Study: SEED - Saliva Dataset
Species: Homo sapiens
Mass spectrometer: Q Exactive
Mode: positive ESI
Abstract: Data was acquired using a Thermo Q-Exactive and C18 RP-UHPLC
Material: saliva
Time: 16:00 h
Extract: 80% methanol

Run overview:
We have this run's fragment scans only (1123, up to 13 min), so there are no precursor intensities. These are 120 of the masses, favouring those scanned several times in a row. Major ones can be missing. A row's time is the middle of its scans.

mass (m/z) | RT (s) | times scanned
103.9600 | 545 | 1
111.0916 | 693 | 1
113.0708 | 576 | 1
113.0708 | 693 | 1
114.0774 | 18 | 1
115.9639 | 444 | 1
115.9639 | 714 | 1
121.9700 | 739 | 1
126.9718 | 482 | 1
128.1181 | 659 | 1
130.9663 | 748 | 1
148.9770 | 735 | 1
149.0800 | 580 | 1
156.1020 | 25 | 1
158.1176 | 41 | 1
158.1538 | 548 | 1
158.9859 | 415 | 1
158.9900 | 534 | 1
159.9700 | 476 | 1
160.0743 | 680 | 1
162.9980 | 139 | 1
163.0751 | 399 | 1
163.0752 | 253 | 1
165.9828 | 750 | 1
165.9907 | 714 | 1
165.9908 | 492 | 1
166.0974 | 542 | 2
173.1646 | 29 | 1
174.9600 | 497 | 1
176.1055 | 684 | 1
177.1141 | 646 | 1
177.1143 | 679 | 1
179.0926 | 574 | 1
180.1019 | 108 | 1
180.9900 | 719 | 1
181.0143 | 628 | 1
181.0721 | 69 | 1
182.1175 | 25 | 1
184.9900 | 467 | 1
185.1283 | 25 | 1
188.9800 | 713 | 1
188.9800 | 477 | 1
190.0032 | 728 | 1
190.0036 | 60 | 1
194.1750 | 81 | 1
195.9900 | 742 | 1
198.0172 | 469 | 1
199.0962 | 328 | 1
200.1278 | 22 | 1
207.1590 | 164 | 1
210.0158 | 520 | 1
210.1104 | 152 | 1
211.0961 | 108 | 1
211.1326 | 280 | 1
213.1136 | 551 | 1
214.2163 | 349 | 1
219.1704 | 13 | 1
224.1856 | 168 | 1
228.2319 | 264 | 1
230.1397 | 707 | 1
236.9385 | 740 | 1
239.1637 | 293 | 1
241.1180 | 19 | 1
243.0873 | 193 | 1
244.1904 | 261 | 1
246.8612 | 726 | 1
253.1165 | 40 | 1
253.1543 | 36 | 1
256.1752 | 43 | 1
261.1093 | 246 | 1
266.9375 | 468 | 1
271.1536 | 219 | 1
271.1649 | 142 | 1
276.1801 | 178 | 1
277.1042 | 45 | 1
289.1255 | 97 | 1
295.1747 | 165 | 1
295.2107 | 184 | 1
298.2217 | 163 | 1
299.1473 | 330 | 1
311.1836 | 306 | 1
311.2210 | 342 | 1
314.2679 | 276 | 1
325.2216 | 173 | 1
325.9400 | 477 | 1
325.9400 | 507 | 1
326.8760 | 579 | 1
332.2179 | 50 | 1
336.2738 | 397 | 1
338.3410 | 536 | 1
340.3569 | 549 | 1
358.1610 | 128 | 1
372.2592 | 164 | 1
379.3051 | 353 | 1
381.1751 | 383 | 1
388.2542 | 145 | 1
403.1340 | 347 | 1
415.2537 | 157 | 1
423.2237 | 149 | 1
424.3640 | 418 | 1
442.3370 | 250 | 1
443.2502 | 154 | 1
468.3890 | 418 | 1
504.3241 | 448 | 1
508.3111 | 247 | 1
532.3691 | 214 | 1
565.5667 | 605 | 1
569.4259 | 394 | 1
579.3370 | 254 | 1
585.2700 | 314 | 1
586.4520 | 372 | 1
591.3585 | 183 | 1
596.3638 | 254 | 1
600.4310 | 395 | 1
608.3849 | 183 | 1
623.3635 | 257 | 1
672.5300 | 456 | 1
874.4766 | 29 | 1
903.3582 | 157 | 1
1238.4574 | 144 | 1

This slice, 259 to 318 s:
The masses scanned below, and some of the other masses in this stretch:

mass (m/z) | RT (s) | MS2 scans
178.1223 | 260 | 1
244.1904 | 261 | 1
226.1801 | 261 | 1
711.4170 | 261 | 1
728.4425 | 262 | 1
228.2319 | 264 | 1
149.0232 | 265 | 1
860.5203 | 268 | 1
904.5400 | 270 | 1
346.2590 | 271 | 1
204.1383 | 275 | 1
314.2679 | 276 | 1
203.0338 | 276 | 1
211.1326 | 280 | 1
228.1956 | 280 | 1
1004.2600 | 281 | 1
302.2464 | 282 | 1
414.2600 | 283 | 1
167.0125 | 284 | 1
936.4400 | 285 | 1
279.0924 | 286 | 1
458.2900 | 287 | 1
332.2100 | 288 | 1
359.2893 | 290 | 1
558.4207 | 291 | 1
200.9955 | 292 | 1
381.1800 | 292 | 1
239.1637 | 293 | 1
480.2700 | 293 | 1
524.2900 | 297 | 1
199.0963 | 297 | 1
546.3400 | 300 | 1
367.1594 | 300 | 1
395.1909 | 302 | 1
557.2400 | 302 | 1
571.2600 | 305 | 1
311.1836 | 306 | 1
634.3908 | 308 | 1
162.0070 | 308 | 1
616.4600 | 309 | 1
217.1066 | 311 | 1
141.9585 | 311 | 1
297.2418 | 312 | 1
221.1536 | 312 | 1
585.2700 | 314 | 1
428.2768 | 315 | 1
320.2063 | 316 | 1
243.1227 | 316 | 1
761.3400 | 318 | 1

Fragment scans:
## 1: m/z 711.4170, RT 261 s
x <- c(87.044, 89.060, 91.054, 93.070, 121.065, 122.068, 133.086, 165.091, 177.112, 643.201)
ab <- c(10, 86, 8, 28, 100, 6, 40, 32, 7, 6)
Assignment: [M+H]+ of C34H62O15; best candidate, uncertain: OCCOCCOCCOCCOCCOCCOCCOCCOCCOCCOCCOCCOCCOCCOc1ccccc1. Estimated probability 0.63. Class: Phenol ethers.
Ranked candidates for C34H62O15 [M+H]+: 0.63 OCCOCCOCCOCCOCCOCCOCCOCCOCCOCCOCCOCCOCCOCCOc1ccccc1 | 0.37 not listed

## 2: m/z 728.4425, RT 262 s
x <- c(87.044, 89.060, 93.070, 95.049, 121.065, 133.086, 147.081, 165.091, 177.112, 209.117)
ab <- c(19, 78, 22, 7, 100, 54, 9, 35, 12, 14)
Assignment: Elutes with scan 1, and the two masses fit one molecule, C34H62O15, as [M+H]+ there and [M+NH4]+ here. Fragments: 165.091 C10H13O2+, 133.086 C6H13O3+, 121.065 C8H9O+, 89.060 C4H9O2+. [M+NH4]+ of C34H62O15; best candidate, uncertain: OCCOCCOCCOCCOCCOCCOCCOCCOCCOCCOCCOCCOCCOCCOc1ccccc1. Estimated probability 0.64. Class: Phenol ethers.
Ranked candidates for C34H62O15 [M+NH4]+: 0.64 OCCOCCOCCOCCOCCOCCOCCOCCOCCOCCOCCOCCOCCOCCOc1ccccc1 | 0.36 not listed

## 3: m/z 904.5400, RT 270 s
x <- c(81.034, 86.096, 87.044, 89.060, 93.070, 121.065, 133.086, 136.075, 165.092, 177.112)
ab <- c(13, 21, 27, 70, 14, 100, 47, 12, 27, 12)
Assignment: Low-mass fragments fit 165.092 C10H13O2+, 133.086 C6H13O3+, 121.065 C8H9O+, 89.060 C4H9O2+, 87.044 C4H7O2+. Formula: undetermined. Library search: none.

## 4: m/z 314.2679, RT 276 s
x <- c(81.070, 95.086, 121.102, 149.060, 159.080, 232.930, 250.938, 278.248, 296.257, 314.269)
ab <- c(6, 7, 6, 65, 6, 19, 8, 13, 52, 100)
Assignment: Neutral losses: H2O to 296.257. The ion is C18H36NO3+. A better scan would help confirm this.

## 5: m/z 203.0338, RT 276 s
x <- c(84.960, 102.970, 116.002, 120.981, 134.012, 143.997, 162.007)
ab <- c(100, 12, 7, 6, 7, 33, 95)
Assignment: Likely calcium adduct ion: CaC5H11N2O4+. Estimated probability 0.66.

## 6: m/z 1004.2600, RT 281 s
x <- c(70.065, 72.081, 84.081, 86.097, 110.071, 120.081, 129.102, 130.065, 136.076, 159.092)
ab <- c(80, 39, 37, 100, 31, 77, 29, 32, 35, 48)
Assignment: Low-mass fragments fit 159.092 C10H11N2+, 120.081 C8H10N+, 86.097 C5H12N+, 72.081 C4H10N+, 70.065 C4H8N+. Formula: undetermined. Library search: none.

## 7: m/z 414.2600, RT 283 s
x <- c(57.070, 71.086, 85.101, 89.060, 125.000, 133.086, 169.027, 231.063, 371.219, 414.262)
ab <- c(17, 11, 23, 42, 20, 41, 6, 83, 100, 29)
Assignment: Best ion formula, uncertain: C18H41NO7P+. Estimated probability 0.83.

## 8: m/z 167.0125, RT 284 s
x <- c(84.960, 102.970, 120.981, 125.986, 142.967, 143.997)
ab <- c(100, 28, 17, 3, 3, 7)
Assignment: Likely inorganic or metal-containing ion. Estimated probability 0.80.

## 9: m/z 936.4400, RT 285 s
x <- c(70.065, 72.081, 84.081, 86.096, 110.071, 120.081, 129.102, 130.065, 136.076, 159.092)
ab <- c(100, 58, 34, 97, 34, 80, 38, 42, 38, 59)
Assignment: Low-mass fragments fit 159.092 C10H11N2+, 120.081 C8H10N+, 86.096 C5H12N+, 72.081 C4H10N+, 70.065 C4H8N+. Formula: undetermined. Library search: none.

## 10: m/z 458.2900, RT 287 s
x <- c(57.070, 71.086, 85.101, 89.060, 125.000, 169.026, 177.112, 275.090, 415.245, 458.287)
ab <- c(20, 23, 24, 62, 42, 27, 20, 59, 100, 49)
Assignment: Low-mass fragments fit 89.060 C4H9O2+, 85.101 C6H13+, 71.086 C5H11+, 57.070 C4H9+. Formula: undetermined. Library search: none.

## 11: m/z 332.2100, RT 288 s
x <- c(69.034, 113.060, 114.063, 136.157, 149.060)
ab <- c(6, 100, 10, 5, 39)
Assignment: Low-mass fragments fit 113.060 C6H9O2+, 69.034 C4H5O+. Formula: undetermined. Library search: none.

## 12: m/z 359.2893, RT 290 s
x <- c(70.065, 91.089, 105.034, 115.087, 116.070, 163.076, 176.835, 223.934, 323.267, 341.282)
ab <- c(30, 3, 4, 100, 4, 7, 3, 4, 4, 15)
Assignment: [M+H]+ of C19H38N2O4; probably 3-hydroxytetradecanoyl ornithine, CCCCCCCCCCCC(O)CC(=O)NC(CCCN)C(=O)O or a near isomer. Estimated probability 0.82. Class: Carboxylic acids and derivatives.

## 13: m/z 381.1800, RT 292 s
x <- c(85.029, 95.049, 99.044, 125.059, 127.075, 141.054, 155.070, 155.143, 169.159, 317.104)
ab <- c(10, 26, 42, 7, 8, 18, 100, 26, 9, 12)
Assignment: Low-mass fragments fit 155.143 C10H19O+, 155.070 C8H11O3+, 141.054 C7H9O3+, 99.044 C5H7O2+, 95.049 C6H7O+. Ranked ion formulas (unconfirmed): C22H25N2O4+, score 0.60. The first would be C22H24N2O4 as [M+H]+. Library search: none.

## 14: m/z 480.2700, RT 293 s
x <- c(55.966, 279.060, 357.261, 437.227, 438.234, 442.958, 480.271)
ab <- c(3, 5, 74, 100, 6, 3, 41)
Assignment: Ranked ion formulas (unconfirmed): C20H44NNaO8P+, score 0.35. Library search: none.

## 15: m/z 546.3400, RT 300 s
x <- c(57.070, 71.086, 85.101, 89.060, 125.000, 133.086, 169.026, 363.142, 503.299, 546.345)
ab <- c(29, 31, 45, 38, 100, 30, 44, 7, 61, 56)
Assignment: Low-mass fragments fit 133.086 C6H13O3+, 89.060 C4H9O2+, 85.101 C6H13+, 71.086 C5H11+, 57.070 C4H9+. Ranked ion formulas (unconfirmed): C24H53NO10P+, score 0.42; C29H49NNaO7+, score 0.39. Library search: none.

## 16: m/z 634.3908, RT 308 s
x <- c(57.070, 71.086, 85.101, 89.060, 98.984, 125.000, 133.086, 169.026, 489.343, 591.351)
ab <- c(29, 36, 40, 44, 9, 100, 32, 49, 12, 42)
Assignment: Low-mass fragments fit 133.086 C6H13O3+, 89.060 C4H9O2+, 85.101 C6H13+, 71.086 C5H11+, 57.070 C4H9+. Ranked ion formulas (unconfirmed): C33H57NNaO9+, score 0.29. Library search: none.

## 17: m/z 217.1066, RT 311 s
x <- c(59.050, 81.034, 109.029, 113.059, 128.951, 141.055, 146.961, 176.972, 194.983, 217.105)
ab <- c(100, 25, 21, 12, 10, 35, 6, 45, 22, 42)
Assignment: Fragments: 141.055 C7H9O3+, 109.029 C6H5O2+, 81.034 C5H5O+, 59.050 C3H7O+. Best ion formula, uncertain: C10H17O5+. Estimated probability 0.64.
Ranked candidates for C10H16O5 [M+H]+: 0.25 COC1OC2(CC2O)C2OC(C)(C)OC12 | 0.06 COC1C(C2CO2)OC2OC(C)(C)OC21 | 0.69 not listed

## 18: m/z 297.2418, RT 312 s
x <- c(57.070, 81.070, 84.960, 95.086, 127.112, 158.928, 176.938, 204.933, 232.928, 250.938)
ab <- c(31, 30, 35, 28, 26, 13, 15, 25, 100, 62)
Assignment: Likely inorganic or metal-containing ion. Estimated probability 0.80.

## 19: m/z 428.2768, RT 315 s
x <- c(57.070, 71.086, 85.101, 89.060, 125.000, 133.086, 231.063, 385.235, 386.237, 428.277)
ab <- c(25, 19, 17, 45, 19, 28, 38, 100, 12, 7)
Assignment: Ranked ion formulas (unconfirmed): C19H43NO7P+, score 0.68. Assuming C19H43NO7P+: fragments: 385.235 C17H38O7P+, 231.063 C6H16O7P+, 89.060 C4H9O2+. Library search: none.

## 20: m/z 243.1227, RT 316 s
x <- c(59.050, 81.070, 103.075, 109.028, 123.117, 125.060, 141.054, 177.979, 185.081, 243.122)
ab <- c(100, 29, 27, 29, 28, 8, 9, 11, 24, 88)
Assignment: Neutral losses: C6H10O5 to 81.070. Best ion formula, uncertain: C12H19O5+. Estimated probability 0.65.

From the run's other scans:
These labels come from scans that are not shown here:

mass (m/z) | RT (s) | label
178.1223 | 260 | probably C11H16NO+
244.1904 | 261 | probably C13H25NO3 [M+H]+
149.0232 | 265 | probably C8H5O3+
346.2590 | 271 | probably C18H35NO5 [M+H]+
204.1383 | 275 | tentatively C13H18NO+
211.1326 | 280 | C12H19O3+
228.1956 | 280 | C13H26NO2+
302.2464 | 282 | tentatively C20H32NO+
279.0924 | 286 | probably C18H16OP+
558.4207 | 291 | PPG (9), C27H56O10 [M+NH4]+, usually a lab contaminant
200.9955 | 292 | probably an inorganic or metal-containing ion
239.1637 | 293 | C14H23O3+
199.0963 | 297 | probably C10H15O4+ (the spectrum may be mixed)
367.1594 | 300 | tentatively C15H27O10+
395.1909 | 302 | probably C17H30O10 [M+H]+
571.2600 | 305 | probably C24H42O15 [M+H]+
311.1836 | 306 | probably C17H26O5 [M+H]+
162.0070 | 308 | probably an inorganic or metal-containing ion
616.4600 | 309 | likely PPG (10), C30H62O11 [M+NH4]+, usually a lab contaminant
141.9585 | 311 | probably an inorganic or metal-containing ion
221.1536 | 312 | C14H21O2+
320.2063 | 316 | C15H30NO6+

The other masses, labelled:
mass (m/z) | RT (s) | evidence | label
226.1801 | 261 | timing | probably [M+H-H2O]+ of the molecule that gives 244.1904 (C13H25NO3)
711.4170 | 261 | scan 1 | tentatively OCCOCCOCCOCCOCCOCCOCCOCCOCCOCCOCCOCCOCCOCCOc1ccccc1, C34H62O15 [M+H]+, usually a lab contaminant
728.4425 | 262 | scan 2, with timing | probably [M+NH4]+ of the molecule that gives 711.4170 (C34H62O15), usually a lab contaminant
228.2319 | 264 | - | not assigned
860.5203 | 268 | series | probably a PEG-type polymer or detergent, in a series with steps of C2H4O
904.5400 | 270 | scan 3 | not assigned
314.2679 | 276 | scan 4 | probably C18H36NO3+
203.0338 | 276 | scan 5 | probably a calcium adduct ion
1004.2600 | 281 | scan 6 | not assigned
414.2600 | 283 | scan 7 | tentatively C18H41NO7P+
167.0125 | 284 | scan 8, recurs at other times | probably an inorganic or metal-containing ion (perhaps background, or a peak's tail)
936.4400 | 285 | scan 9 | not assigned
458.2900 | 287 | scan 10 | not assigned
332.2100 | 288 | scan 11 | not assigned
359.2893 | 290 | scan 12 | likely 3-hydroxytetradecanoyl ornithine or an isomer, C19H38N2O4 [M+H]+
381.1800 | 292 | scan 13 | not assigned
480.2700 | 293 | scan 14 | not assigned
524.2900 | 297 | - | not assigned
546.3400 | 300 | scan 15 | not assigned
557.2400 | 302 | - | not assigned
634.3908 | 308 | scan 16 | not assigned
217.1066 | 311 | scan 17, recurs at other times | tentatively C10H17O5+ (perhaps background, or a peak's tail)
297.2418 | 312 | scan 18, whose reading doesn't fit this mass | not assigned
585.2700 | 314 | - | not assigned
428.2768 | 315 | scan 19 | not assigned
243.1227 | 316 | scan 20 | tentatively C12H19O5+
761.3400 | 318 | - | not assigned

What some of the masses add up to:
- At 261 s, 2 masses probably come from one molecule, C13H25NO3: 244.1904 [M+H]+ and 226.1801 [M+H-H2O]+.
- At 261 s, 2 masses probably come from one molecule, tentatively OCCOCCOCCOCCOCCOCCOCCOCCOCCOCCOCCOCCOCCOCCOc1ccccc1 (C34H62O15), usually a lab contaminant: 711.4170 [M+H]+ and 728.4425 [M+NH4]+.